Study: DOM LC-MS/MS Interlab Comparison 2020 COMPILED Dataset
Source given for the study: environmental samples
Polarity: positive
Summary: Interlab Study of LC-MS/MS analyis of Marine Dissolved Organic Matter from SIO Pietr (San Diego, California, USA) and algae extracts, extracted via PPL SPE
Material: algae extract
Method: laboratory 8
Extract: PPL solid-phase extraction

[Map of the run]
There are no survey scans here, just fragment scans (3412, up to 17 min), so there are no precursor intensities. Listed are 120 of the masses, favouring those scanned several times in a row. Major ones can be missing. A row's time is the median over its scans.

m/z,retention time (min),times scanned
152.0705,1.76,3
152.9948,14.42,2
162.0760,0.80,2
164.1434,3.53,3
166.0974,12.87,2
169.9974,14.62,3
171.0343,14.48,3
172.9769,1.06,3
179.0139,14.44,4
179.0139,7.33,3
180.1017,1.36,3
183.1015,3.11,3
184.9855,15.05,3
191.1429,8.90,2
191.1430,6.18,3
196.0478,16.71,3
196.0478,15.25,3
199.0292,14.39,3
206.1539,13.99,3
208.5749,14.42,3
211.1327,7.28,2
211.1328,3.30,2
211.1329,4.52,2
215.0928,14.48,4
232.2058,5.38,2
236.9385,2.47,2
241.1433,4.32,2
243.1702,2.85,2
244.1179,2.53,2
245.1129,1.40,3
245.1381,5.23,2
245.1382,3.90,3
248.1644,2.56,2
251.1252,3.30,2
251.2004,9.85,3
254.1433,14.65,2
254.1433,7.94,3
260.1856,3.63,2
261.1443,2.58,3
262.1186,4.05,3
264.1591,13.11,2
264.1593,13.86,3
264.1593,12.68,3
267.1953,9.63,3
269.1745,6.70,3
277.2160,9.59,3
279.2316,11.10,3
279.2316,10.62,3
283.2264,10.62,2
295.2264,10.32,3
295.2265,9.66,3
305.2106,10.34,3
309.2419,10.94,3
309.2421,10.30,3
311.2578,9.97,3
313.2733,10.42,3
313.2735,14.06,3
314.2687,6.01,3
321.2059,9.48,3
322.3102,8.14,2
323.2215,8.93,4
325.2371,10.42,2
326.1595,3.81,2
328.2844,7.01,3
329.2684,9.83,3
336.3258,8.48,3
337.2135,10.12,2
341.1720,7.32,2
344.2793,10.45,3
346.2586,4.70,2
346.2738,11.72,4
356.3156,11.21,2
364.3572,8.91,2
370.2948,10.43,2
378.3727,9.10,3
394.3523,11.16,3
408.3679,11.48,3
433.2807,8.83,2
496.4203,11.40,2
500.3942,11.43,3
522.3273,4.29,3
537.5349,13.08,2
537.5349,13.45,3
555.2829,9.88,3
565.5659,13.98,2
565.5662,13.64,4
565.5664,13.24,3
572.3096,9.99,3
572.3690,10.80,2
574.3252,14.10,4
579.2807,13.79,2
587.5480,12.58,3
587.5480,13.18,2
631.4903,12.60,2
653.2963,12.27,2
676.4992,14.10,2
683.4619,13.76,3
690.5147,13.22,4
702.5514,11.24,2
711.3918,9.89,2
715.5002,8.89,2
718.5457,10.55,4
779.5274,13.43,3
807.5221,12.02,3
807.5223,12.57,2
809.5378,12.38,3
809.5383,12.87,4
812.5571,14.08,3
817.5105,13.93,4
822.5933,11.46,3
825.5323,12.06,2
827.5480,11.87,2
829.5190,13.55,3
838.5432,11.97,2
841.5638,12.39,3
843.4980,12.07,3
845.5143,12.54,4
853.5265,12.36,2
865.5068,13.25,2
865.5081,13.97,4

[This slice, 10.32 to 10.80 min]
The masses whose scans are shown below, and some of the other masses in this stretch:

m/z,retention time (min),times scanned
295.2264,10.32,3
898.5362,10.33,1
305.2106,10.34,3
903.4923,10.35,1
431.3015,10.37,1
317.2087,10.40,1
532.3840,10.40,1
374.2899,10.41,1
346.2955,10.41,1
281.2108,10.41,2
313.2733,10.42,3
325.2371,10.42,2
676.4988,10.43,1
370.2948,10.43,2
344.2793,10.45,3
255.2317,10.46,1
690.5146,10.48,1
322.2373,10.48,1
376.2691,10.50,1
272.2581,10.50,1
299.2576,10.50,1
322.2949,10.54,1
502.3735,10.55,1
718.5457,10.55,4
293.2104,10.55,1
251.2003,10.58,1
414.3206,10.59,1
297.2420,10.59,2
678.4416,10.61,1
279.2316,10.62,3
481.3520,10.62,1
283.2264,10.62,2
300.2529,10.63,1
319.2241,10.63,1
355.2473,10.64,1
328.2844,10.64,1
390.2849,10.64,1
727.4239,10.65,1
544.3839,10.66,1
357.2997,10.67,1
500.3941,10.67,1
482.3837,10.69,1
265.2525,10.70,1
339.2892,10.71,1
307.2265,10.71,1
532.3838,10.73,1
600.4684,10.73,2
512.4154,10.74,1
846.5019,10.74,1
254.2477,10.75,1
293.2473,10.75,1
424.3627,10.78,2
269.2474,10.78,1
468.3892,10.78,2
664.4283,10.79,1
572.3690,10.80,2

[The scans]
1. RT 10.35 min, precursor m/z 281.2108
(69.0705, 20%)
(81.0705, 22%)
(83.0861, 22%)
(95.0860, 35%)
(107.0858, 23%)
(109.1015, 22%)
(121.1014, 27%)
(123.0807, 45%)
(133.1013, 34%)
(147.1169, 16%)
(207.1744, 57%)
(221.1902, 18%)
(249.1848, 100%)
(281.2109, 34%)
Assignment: Composition C17H29O3+; not identified further. (p = 1.00).
Assigned peaks:
- 69.0705 C5H9+
- 81.0705 C6H9+
- 83.0861 C6H11+
- 95.0860 C7H11+
- 107.0858 C8H11+
- 109.1015 C8H13+
- 121.1014 C9H13+
- 123.0807 C8H11O+
- 133.1013 C10H13+
- 147.1169 C11H15+
- 207.1744 C14H23O+ (C3H6O2 lost)
- 221.1902 C15H25O+ (C2H4O2 lost)
- 249.1848 C16H25O2+ (CH4O lost)
- 281.2109 precursor

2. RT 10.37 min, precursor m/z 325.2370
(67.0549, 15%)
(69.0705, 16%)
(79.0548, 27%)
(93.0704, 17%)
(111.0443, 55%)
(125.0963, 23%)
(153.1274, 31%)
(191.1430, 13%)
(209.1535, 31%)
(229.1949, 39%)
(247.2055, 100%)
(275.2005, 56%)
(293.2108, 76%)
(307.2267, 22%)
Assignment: A weak lead: FA 18:3;O2 methyl ester, C19H32O4, [M+H]+. (p = 0.56).
Assigned peaks:
- 67.0549 C5H7+
- 69.0705 C5H9+
- 79.0548 C6H7+
- 93.0704 C7H9+
- 111.0443 C6H7O2+
- 125.0963 C8H13O+
- 153.1274 C10H17O+
- 191.1430 C13H19O+
- 209.1535 C13H21O2+
- 229.1949 C17H25+
- 247.2055 C17H27O+ (C2H6O3 lost)
- 275.2005 C18H27O2+
- 293.2108 C18H29O3+ (CH4O lost)
- 307.2267 C19H31O3+ (H2O lost)

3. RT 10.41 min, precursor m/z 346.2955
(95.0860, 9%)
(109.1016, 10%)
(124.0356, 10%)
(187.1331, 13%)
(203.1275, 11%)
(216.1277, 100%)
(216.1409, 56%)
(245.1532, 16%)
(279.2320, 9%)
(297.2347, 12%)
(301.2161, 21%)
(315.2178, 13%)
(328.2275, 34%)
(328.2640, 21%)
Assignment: Ion formula probably C19H40NO4+. A better scan would help confirm this.

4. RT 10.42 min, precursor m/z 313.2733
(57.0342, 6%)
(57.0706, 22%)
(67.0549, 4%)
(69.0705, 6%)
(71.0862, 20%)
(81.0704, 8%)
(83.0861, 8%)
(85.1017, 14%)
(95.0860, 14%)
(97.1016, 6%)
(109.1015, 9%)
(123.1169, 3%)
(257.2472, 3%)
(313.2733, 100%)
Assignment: Likely the lipid MG 16:0 (C19H38O4, [M+H-H2O]+). (p = 0.83).
Assigned peaks:
- 57.0342 C3H5O+
- 57.0706 C4H9+
- 67.0549 C5H7+
- 69.0705 C5H9+
- 71.0862 C5H11+
- 81.0704 C6H9+
- 83.0861 C6H11+
- 85.1017 C6H13+
- 95.0860 C7H11+
- 97.1016 C7H13+
- 109.1015 C8H13+
- 123.1169 C9H15+
- 257.2472 C16H33O2+ (C3H4O lost)
- 313.2733 precursor

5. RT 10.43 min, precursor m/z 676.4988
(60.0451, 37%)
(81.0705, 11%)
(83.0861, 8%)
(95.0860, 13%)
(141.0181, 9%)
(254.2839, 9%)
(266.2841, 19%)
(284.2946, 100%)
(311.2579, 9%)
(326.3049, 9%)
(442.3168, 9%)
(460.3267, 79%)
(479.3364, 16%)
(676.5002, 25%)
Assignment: Ion C36H70NO10+, likely [M+H]+ of C36H69NO10; structure open. (p = 0.74).
Assigned peaks:
- 60.0451 C2H6NO+
- 81.0705 C6H9+
- 83.0861 C6H11+
- 95.0860 C7H11+
- 141.0181 C6H5O4+
- 254.2839 C17H36N+
- 266.2841 C18H36N+
- 284.2946 C18H38NO+
- 311.2579 C19H35O3+
- 326.3049 C20H40NO2+
- 442.3168 C24H44NO6+
- 460.3267 C24H46NO7+
- 676.5002 precursor

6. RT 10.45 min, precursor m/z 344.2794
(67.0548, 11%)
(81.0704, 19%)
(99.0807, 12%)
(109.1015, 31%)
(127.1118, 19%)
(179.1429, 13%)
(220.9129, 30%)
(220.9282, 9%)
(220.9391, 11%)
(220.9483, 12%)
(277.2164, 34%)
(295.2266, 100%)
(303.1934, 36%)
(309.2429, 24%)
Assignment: Ion C19H38NO4+, likely [M+NH4]+ of C19H34O4; structure open. (p = 0.94).
Assigned peaks:
- 67.0548 C5H7+
- 81.0704 C6H9+
- 99.0807 C6H11O+
- 109.1015 C8H13+
- 127.1118 C8H15O+
- 179.1429 C12H19O+
- 277.2164 C18H29O2+
- 295.2266 C18H31O3+
- 309.2429 C19H33O3+ (H2O + NH3 lost)

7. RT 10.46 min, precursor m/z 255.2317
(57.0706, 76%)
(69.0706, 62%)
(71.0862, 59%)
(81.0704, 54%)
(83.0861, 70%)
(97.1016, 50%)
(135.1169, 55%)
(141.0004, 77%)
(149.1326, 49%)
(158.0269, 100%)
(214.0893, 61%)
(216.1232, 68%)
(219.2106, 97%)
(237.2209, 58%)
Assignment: Composition C16H31O2+; not identified further. (p = 1.00).
Assigned peaks:
- 57.0706 C4H9+
- 69.0706 C5H9+
- 71.0862 C5H11+
- 81.0704 C6H9+
- 83.0861 C6H11+
- 97.1016 C7H13+
- 135.1169 C10H15+
- 219.2106 C16H27+ (2 H2O lost)
- 237.2209 C16H29O+ (H2O lost)

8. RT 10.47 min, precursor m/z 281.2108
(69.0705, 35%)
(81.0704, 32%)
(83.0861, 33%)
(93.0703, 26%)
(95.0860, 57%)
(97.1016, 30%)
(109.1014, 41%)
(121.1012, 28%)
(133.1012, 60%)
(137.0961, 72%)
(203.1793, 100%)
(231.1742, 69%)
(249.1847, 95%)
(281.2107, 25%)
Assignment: Composition C17H29O3+; not identified further. (p = 1.00).
Assigned peaks:
- 69.0705 C5H9+
- 81.0704 C6H9+
- 83.0861 C6H11+
- 93.0703 C7H9+
- 95.0860 C7H11+
- 97.1016 C7H13+
- 109.1014 C8H13+
- 121.1012 C9H13+
- 133.1012 C10H13+
- 137.0961 C9H13O+
- 203.1793 C15H23+ (C2H6O3 lost)
- 231.1742 C16H23O+
- 249.1847 C16H25O2+ (CH4O lost)
- 281.2107 precursor

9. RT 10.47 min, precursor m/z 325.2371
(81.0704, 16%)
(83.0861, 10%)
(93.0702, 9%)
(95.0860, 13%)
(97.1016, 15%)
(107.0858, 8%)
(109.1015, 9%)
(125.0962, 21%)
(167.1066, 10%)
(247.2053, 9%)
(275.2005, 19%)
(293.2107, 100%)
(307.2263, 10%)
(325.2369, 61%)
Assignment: Ion C19H33O4+, likely [M+H]+ of C19H32O4; structure open. (p = 0.79).
Assigned peaks:
- 81.0704 C6H9+
- 83.0861 C6H11+
- 93.0702 C7H9+
- 95.0860 C7H11+
- 97.1016 C7H13+
- 107.0858 C8H11+
- 109.1015 C8H13+
- 125.0962 C8H13O+
- 167.1066 C10H15O2+
- 247.2053 C17H27O+ (C2H6O3 lost)
- 275.2005 C18H27O2+
- 293.2107 C18H29O3+ (CH4O lost)
- 325.2369 precursor

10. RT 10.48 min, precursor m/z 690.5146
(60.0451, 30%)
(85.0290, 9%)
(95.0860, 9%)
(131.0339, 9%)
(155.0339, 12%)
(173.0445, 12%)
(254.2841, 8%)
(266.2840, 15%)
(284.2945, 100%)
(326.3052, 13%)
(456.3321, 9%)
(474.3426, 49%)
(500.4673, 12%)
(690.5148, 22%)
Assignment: Formula C37H71NO10 ([M+H]+), rings plus double bonds: 3. No structure assigned.
Assigned peaks:
- 60.0451 C2H6NO+
- 85.0290 C4H5O2+
- 95.0860 C7H11+
- 131.0339 C5H7O4+
- 155.0339 C7H7O4+
- 173.0445 C7H9O5+
- 254.2841 C17H36N+
- 266.2840 C18H36N+
- 284.2945 C18H38NO+
- 326.3052 C20H40NO2+
- 456.3321 C25H46NO6+
- 474.3426 C25H48NO7+
- 500.4673 C30H62NO4+
- 690.5148 precursor

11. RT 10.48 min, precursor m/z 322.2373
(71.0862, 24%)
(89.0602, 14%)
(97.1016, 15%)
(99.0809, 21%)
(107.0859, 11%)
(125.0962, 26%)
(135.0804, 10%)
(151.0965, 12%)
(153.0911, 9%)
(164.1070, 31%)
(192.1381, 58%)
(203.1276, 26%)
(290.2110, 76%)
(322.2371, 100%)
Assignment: Ion C19H32NO3+, likely [M+H]+ of C19H31NO3; structure open. (p = 0.98).
Assigned peaks:
- 71.0862 C5H11+
- 97.1016 C7H13+
- 99.0809 C6H11O+
- 107.0859 C8H11+
- 125.0962 C8H13O+
- 135.0804 C9H11O+
- 153.0911 C9H13O2+
- 164.1070 C10H14NO+
- 192.1381 C12H18NO+
- 290.2110 C18H28NO2+ (CH4O lost)
- 322.2371 precursor

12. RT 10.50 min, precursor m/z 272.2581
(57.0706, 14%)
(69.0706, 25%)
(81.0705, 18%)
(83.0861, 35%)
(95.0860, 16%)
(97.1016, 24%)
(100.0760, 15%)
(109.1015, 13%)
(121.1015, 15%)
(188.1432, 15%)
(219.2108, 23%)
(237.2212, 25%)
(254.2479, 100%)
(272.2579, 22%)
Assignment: Composition C16H34NO2+; not identified further. (p = 1.00).
Assigned peaks:
- 57.0706 C4H9+
- 69.0706 C5H9+
- 81.0705 C6H9+
- 83.0861 C6H11+
- 95.0860 C7H11+
- 97.1016 C7H13+
- 100.0760 C5H10NO+
- 109.1015 C8H13+
- 121.1015 C9H13+
- 219.2108 C16H27+ (2 H2O + NH3 lost)
- 237.2212 C16H29O+ (H2O + NH3 lost)
- 254.2479 C16H32NO+ (H2O lost)
- 272.2579 precursor

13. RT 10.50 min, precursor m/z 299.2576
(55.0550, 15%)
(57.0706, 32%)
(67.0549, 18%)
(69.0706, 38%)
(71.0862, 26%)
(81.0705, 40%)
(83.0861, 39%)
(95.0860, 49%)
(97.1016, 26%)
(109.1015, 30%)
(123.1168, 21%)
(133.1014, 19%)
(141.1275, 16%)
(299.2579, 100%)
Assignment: Composition C18H35O3+; not identified further. (p = 1.00).
Assigned peaks:
- 55.0550 C4H7+
- 57.0706 C4H9+
- 67.0549 C5H7+
- 69.0706 C5H9+
- 71.0862 C5H11+
- 81.0705 C6H9+
- 83.0861 C6H11+
- 95.0860 C7H11+
- 97.1016 C7H13+
- 109.1015 C8H13+
- 123.1168 C9H15+
- 133.1014 C10H13+
- 141.1275 C9H17O+
- 299.2579 precursor

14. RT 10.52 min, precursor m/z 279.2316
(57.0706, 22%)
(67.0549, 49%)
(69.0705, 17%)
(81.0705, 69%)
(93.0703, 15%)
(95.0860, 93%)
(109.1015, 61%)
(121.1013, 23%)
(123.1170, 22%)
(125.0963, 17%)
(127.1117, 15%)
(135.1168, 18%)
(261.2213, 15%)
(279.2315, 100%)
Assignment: Composition C18H31O2+; not identified further. (p = 1.00). Class: Fatty Acyls.
Assigned peaks:
- 57.0706 C4H9+
- 67.0549 C5H7+
- 69.0705 C5H9+
- 81.0705 C6H9+
- 93.0703 C7H9+
- 95.0860 C7H11+
- 109.1015 C8H13+
- 121.1013 C9H13+
- 123.1170 C9H15+
- 125.0963 C8H13O+
- 127.1117 C8H15O+
- 135.1168 C10H15+
- 261.2213 C18H29O+ (H2O lost)
- 279.2315 precursor

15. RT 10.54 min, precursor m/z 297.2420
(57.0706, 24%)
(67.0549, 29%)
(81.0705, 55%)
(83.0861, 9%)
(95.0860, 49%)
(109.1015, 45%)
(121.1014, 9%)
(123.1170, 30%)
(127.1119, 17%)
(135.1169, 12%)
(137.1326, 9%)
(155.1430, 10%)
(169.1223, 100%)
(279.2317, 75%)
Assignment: Composition C18H33O3+; not identified further. (p = 1.00).
Assigned peaks:
- 57.0706 C4H9+
- 67.0549 C5H7+
- 81.0705 C6H9+
- 83.0861 C6H11+
- 95.0860 C7H11+
- 109.1015 C8H13+
- 121.1014 C9H13+
- 123.1170 C9H15+
- 127.1119 C8H15O+
- 135.1169 C10H15+
- 137.1326 C10H17+
- 155.1430 C10H19O+
- 169.1223 C10H17O2+
- 279.2317 C18H31O2+ (H2O lost)

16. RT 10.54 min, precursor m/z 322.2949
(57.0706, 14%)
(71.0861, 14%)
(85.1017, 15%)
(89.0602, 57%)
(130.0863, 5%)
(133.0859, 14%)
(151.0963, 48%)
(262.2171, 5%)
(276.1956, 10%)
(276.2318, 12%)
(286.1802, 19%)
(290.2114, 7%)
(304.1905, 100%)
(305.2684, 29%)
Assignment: Ion C17H40NO4+, likely [M+NH4]+ of C17H36O4; structure open. (p = 0.95). Class: Organooxygen compounds.
Assigned peaks:
- 57.0706 C4H9+
- 71.0861 C5H11+
- 85.1017 C6H13+
- 151.0963 C6H15O4+
- 305.2684 C17H37O4+ (NH3 lost)
Possible structures for C17H36O4 [M+NH4]+ (probability):
- 2-[2-(2-undecoxyethoxy)ethoxy]ethanol, CCCCCCCCCCCOCCOCCOCCO, p=0.52
- 2-[2-[2-(8-methyldecoxy)ethoxy]ethoxy]ethanol, CCC(C)CCCCCCCOCCOCCOCCO, p=0.04
- 2-[2-[2-(9-methyldecoxy)ethoxy]ethoxy]ethanol, CC(C)CCCCCCCCOCCOCCOCCO, p=0.04
- something else, p=0.40

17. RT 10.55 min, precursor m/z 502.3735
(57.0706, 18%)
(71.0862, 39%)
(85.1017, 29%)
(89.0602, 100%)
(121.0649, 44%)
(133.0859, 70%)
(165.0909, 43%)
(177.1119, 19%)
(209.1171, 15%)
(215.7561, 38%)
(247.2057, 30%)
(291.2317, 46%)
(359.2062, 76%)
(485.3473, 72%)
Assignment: Composition C27H52NO7+; not identified further. (p = 1.00).
Assigned peaks:
- 57.0706 C4H9+
- 71.0862 C5H11+
- 85.1017 C6H13+
- 121.0649 C8H9O+
- 165.0909 C10H13O2+
- 209.1171 C12H17O3+
- 247.2057 C17H27O+
- 359.2062 C18H31O7+
- 485.3473 C27H49O7+ (NH3 lost)

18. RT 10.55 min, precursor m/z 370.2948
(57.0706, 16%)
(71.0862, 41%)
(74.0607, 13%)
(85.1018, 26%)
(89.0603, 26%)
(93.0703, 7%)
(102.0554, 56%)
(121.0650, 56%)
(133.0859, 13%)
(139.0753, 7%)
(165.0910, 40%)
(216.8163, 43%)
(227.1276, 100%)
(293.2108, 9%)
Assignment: Composition C21H40NO4+; not identified further. (p = 0.99).
Assigned peaks:
- 57.0706 C4H9+
- 71.0862 C5H11+
- 85.1018 C6H13+
- 93.0703 C7H9+
- 121.0650 C8H9O+
- 139.0753 C8H11O2+
- 165.0910 C10H13O2+
- 227.1276 C12H19O4+
- 293.2108 C18H29O3+

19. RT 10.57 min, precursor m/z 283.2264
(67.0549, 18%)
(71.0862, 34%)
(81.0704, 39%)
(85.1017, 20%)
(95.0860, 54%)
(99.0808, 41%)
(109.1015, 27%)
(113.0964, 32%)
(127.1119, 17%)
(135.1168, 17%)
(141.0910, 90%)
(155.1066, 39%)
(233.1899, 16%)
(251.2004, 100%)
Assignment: A weak lead: FA 16:2;O methyl ester, C17H30O3, [M+H]+. (p = 0.52).
Assigned peaks:
- 67.0549 C5H7+
- 71.0862 C5H11+
- 81.0704 C6H9+
- 85.1017 C6H13+
- 95.0860 C7H11+
- 99.0808 C6H11O+
- 109.1015 C8H13+
- 113.0964 C7H13O+
- 127.1119 C8H15O+
- 135.1168 C10H15+
- 141.0910 C8H13O2+
- 155.1066 C9H15O2+
- 233.1899 C16H25O+
- 251.2004 C16H27O2+ (CH4O lost)

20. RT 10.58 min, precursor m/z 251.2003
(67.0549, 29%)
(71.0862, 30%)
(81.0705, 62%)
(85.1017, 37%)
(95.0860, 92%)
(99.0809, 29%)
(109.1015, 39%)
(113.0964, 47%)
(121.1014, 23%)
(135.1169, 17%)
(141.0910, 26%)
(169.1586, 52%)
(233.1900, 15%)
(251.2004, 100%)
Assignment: Composition C16H27O2+; not identified further. (p = 1.00).
Assigned peaks:
- 67.0549 C5H7+
- 71.0862 C5H11+
- 81.0705 C6H9+
- 85.1017 C6H13+
- 95.0860 C7H11+
- 99.0809 C6H11O+
- 109.1015 C8H13+
- 113.0964 C7H13O+
- 121.1014 C9H13+
- 135.1169 C10H15+
- 141.0910 C8H13O2+
- 169.1586 C11H21O+ (C5H6O lost)
- 233.1900 C16H25O+ (H2O lost)
- 251.2004 precursor

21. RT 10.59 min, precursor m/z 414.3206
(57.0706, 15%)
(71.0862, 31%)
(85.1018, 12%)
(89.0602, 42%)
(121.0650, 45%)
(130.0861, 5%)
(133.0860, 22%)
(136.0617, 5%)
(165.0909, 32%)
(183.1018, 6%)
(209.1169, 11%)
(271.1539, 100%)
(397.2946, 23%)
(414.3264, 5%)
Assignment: Composition C23H44NO5+; not identified further. (p = 1.00).
Assigned peaks:
- 57.0706 C4H9+
- 71.0862 C5H11+
- 85.1018 C6H13+
- 121.0650 C8H9O+
- 165.0909 C10H13O2+
- 183.1018 C10H15O3+
- 209.1169 C12H17O3+
- 271.1539 C14H23O5+
- 397.2946 C23H41O5+ (NH3 lost)
- 414.3264 precursor

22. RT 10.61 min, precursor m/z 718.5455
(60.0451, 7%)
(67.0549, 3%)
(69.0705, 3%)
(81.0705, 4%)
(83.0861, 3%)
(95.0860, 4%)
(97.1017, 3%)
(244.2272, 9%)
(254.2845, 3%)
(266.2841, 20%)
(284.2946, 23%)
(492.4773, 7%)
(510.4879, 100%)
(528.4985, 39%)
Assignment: Ion C39H76NO10+, likely [M+H]+ of C39H75NO10; structure open. (p = 0.93). Class: Sphingolipids.
Assigned peaks:
- 60.0451 C2H6NO+
- 81.0705 C6H9+
- 95.0860 C7H11+
- 244.2272 C14H30NO2+
- 266.2841 C18H36N+
- 284.2946 C18H38NO+
- 492.4773 C32H62NO2+
- 510.4879 C32H64NO3+
- 528.4985 C32H66NO4+
Possible structures for C39H75NO10 [M+H]+ (probability):
- CCCCCCCCCCCCCCCC(O)C(COC1OC(C(=O)OC)C(O)C(O)C1O)NC(=O)C(O)CCCCCCCCCCCC, p=0.16
- something else, p=0.84

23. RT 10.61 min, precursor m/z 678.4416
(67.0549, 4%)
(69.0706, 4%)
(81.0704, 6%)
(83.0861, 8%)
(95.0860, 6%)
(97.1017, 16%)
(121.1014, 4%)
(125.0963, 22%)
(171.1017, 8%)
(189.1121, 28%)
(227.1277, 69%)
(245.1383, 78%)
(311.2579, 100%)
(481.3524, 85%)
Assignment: Ion C34H64NO12+, likely [M+NH4]+ of C34H60O12; structure open. (p = 0.96).
Assigned peaks:
- 69.0706 C5H9+
- 81.0704 C6H9+
- 83.0861 C6H11+
- 95.0860 C7H11+
- 97.1017 C7H13+
- 125.0963 C8H13O+
- 171.1017 C9H15O3+
- 189.1121 C9H17O4+
- 227.1277 C12H19O4+
- 245.1383 C12H21O5+
- 311.2579 C19H35O3+
- 481.3524 C28H49O6+

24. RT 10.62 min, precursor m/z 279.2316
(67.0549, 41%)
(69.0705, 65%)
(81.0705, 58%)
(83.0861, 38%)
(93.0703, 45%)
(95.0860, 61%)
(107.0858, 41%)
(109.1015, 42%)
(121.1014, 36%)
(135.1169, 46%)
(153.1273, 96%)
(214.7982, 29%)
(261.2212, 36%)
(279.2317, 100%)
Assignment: Composition C18H31O2+; not identified further. (p = 1.00).
Assigned peaks:
- 67.0549 C5H7+
- 69.0705 C5H9+
- 81.0705 C6H9+
- 83.0861 C6H11+
- 93.0703 C7H9+
- 95.0860 C7H11+
- 107.0858 C8H11+
- 109.1015 C8H13+
- 121.1014 C9H13+
- 135.1169 C10H15+
- 153.1273 C10H17O+
- 261.2212 C18H29O+ (H2O lost)
- 279.2317 precursor

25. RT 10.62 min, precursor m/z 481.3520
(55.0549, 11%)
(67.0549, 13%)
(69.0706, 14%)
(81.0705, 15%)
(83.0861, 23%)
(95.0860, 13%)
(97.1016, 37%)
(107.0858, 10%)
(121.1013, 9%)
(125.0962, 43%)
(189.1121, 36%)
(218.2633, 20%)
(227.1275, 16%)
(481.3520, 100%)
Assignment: Ion formula probably C28H49O6+. (p = 0.81).
Assigned peaks:
- 55.0549 C4H7+
- 67.0549 C5H7+
- 69.0706 C5H9+
- 81.0705 C6H9+
- 83.0861 C6H11+
- 95.0860 C7H11+
- 97.1016 C7H13+
- 107.0858 C8H11+
- 121.1013 C9H13+
- 125.0962 C8H13O+
- 189.1121 C9H17O4+
- 227.1275 C12H19O4+
- 481.3520 precursor

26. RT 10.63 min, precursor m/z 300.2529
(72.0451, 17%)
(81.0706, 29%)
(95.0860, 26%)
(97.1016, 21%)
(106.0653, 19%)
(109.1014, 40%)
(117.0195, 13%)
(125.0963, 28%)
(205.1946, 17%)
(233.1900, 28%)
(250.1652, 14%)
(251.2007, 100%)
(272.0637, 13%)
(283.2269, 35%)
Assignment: Elutes with scan 19, and the two masses fit one molecule, C17H30O3, as [M+H]+ there and [M+NH4]+ here. So this ion is probably C17H34NO3+.
Assigned peaks:
- 72.0451 C3H6NO+
- 81.0706 C6H9+
- 95.0860 C7H11+
- 97.1016 C7H13+
- 106.0653 C7H8N+
- 109.1014 C8H13+
- 125.0963 C8H13O+
- 205.1946 C15H25+
- 233.1900 C16H25O+
- 251.2007 C16H27O2+
- 283.2269 C17H31O3+ (NH3 lost)

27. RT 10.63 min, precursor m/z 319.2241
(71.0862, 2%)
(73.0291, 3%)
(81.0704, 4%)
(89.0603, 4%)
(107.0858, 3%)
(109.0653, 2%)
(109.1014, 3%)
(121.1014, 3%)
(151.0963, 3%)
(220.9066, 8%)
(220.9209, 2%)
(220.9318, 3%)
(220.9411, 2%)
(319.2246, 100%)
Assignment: Composition C18H32NaO3+; not identified further. Another ion of the same compound would help confirm this. (p = 0.98).
Assigned peaks:
- 71.0862 C5H11+
- 73.0291 C3H5O2+
- 81.0704 C6H9+
- 107.0858 C8H11+
- 109.0653 C7H9O+
- 109.1014 C8H13+
- 121.1014 C9H13+
- 319.2246 precursor

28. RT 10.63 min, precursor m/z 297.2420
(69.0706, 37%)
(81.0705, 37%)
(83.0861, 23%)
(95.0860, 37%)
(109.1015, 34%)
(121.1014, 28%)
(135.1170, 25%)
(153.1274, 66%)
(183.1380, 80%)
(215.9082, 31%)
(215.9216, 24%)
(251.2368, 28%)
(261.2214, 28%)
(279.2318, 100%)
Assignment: Composition C18H33O3+; not identified further. (p = 1.00).
Assigned peaks:
- 69.0706 C5H9+
- 81.0705 C6H9+
- 83.0861 C6H11+
- 95.0860 C7H11+
- 109.1015 C8H13+
- 121.1014 C9H13+
- 135.1170 C10H15+
- 153.1274 C10H17O+
- 183.1380 C11H19O2+
- 251.2368 C17H31O+ (CH2O2 lost)
- 261.2214 C18H29O+ (2 H2O lost)
- 279.2318 C18H31O2+ (H2O lost)

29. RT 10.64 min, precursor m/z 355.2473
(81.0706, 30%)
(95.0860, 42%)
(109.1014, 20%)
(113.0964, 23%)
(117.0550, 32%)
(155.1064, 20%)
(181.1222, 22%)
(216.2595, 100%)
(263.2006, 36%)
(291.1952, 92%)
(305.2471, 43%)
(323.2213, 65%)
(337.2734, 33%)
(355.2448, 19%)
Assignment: Ion C20H35O5+, likely [M+H]+ of C20H34O5; structure open. A better scan would help confirm this. (p = 0.86).
Assigned peaks:
- 81.0706 C6H9+
- 95.0860 C7H11+
- 109.1014 C8H13+
- 113.0964 C7H13O+
- 117.0550 C5H9O3+
- 155.1064 C9H15O2+
- 181.1222 C11H17O2+
- 263.2006 C17H27O2+ (C3H8O3 lost)
- 291.1952 C18H27O3+
- 323.2213 C19H31O4+ (CH4O lost)
- 355.2448 precursor

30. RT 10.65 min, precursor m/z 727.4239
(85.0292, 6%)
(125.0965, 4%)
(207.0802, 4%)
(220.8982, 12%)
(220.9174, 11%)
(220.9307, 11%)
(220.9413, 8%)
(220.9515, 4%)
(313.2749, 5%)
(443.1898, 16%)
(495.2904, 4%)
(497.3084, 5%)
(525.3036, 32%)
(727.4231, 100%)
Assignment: Ion C36H64NaO13+, likely [M+Na]+ of C36H64O13; structure open. Another ion of the same compound would help confirm this. (p = 0.85).
Assigned peaks:
- 85.0292 C4H5O2+
- 125.0965 C8H13O+
- 207.0802 C15H11O+
- 313.2749 C19H37O3+
- 443.1898 C19H32NaO10+
- 497.3084 C25H46NaO8+
- 525.3036 C26H46NaO9+
- 727.4231 precursor

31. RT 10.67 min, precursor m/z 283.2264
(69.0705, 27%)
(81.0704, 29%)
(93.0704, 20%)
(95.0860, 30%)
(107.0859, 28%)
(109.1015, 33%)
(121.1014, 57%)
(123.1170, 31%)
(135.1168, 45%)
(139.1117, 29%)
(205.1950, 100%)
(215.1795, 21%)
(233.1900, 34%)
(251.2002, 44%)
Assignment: Composition C17H31O3+; not identified further. (p = 0.99).
Assigned peaks:
- 69.0705 C5H9+
- 81.0704 C6H9+
- 93.0704 C7H9+
- 95.0860 C7H11+
- 107.0859 C8H11+
- 109.1015 C8H13+
- 121.1014 C9H13+
- 123.1170 C9H15+
- 135.1168 C10H15+
- 139.1117 C9H15O+
- 205.1950 C15H25+ (C2H6O3 lost)
- 215.1795 C16H23+
- 233.1900 C16H25O+
- 251.2002 C16H27O2+ (CH4O lost)

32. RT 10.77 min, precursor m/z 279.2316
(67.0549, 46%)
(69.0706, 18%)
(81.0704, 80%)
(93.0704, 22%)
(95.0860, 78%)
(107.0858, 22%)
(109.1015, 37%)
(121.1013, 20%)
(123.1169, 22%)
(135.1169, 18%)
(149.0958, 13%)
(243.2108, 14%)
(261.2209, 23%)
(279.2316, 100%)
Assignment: Composition C18H31O2+; not identified further. (p = 1.00).
Assigned peaks:
- 67.0549 C5H7+
- 69.0706 C5H9+
- 81.0704 C6H9+
- 93.0704 C7H9+
- 95.0860 C7H11+
- 107.0858 C8H11+
- 109.1015 C8H13+
- 121.1013 C9H13+
- 123.1169 C9H15+
- 135.1169 C10H15+
- 149.0958 C10H13O+
- 243.2108 C18H27+ (2 H2O lost)
- 261.2209 C18H29O+ (H2O lost)
- 279.2316 precursor

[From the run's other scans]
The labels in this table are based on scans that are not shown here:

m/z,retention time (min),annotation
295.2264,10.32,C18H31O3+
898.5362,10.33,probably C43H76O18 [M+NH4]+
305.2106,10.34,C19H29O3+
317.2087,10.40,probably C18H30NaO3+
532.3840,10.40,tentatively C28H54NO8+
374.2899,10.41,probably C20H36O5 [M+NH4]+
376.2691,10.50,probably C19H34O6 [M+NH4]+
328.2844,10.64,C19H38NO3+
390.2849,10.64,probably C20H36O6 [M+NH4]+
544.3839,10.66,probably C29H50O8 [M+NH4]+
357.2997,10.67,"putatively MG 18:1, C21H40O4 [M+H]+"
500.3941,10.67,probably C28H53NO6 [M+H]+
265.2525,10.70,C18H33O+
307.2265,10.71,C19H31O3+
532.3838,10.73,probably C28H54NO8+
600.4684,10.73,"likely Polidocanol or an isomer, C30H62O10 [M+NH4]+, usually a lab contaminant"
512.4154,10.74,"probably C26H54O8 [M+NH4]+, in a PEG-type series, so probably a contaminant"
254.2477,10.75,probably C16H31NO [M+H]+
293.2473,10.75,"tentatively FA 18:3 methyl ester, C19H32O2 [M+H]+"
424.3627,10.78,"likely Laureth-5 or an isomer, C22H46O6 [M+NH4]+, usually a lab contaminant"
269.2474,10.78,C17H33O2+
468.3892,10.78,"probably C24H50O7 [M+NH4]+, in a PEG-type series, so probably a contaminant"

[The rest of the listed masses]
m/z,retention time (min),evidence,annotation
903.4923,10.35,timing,probably [M+Na]+ of the molecule that gives 898.5362 (C43H76O18)
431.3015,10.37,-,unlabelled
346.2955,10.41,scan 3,tentatively C19H40NO4+
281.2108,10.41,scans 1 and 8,C17H29O3+
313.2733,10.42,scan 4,"likely MG 16:0, C19H38O4 [M+H-H2O]+"
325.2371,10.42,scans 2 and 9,"tentatively FA 18:3;O2 methyl ester, C19H32O4 [M+H]+"
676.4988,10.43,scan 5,probably C36H69NO10 [M+H]+
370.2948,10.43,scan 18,C21H40NO4+
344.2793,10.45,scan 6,probably C19H34O4 [M+NH4]+
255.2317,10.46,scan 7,C16H31O2+
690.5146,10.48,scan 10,probably C37H71NO10 [M+H]+
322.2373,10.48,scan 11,probably C19H31NO3 [M+H]+
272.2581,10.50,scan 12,C16H34NO2+
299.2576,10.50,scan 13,C18H35O3+
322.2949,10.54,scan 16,probably C17H36O4 [M+NH4]+
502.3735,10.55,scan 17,C27H52NO7+
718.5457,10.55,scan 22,probably C39H75NO10 [M+H]+
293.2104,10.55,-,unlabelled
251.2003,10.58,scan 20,C16H27O2+
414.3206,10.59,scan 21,C23H44NO5+
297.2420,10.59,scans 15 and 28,C18H33O3+
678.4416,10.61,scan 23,probably C34H60O12 [M+NH4]+
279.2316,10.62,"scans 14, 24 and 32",C18H31O2+
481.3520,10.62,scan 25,tentatively C28H49O6+
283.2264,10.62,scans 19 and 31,"tentatively FA 16:2;O methyl ester, C17H30O3 [M+H]+"
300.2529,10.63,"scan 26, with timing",probably [M+NH4]+ of the molecule that gives 283.2264 (tentatively FA 16:2;O methyl ester)
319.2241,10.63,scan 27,probably C18H32NaO3+
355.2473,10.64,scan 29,probably C20H34O5 [M+H]+
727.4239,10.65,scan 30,probably C36H64O13 [M+Na]+
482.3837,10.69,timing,probably [M+H-H2O]+ of the molecule that gives 500.3941 (C28H53NO6)
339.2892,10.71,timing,probably [M+H-H2O]+ of the molecule that gives 357.2997 (putatively MG 18:1)
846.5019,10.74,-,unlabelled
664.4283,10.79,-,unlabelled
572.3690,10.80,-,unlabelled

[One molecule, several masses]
- At 10.33 min, 2 masses probably come from one molecule, C43H76O18: 898.5362 [M+NH4]+ and 903.4923 [M+Na]+.
- At 10.62 min, 2 masses probably come from one molecule, tentatively FA 16:2;O methyl ester (C17H30O3): 283.2264 [M+H]+ and 300.2529 [M+NH4]+.
- At 10.67 min, 2 masses probably come from one molecule, putatively MG 18:1 (C21H40O4): 357.2997 [M+H]+ and 339.2892 [M+H-H2O]+.
- At 10.67 min, 2 masses probably come from one molecule, C28H53NO6: 500.3941 [M+H]+ and 482.3837 [M+H-H2O]+.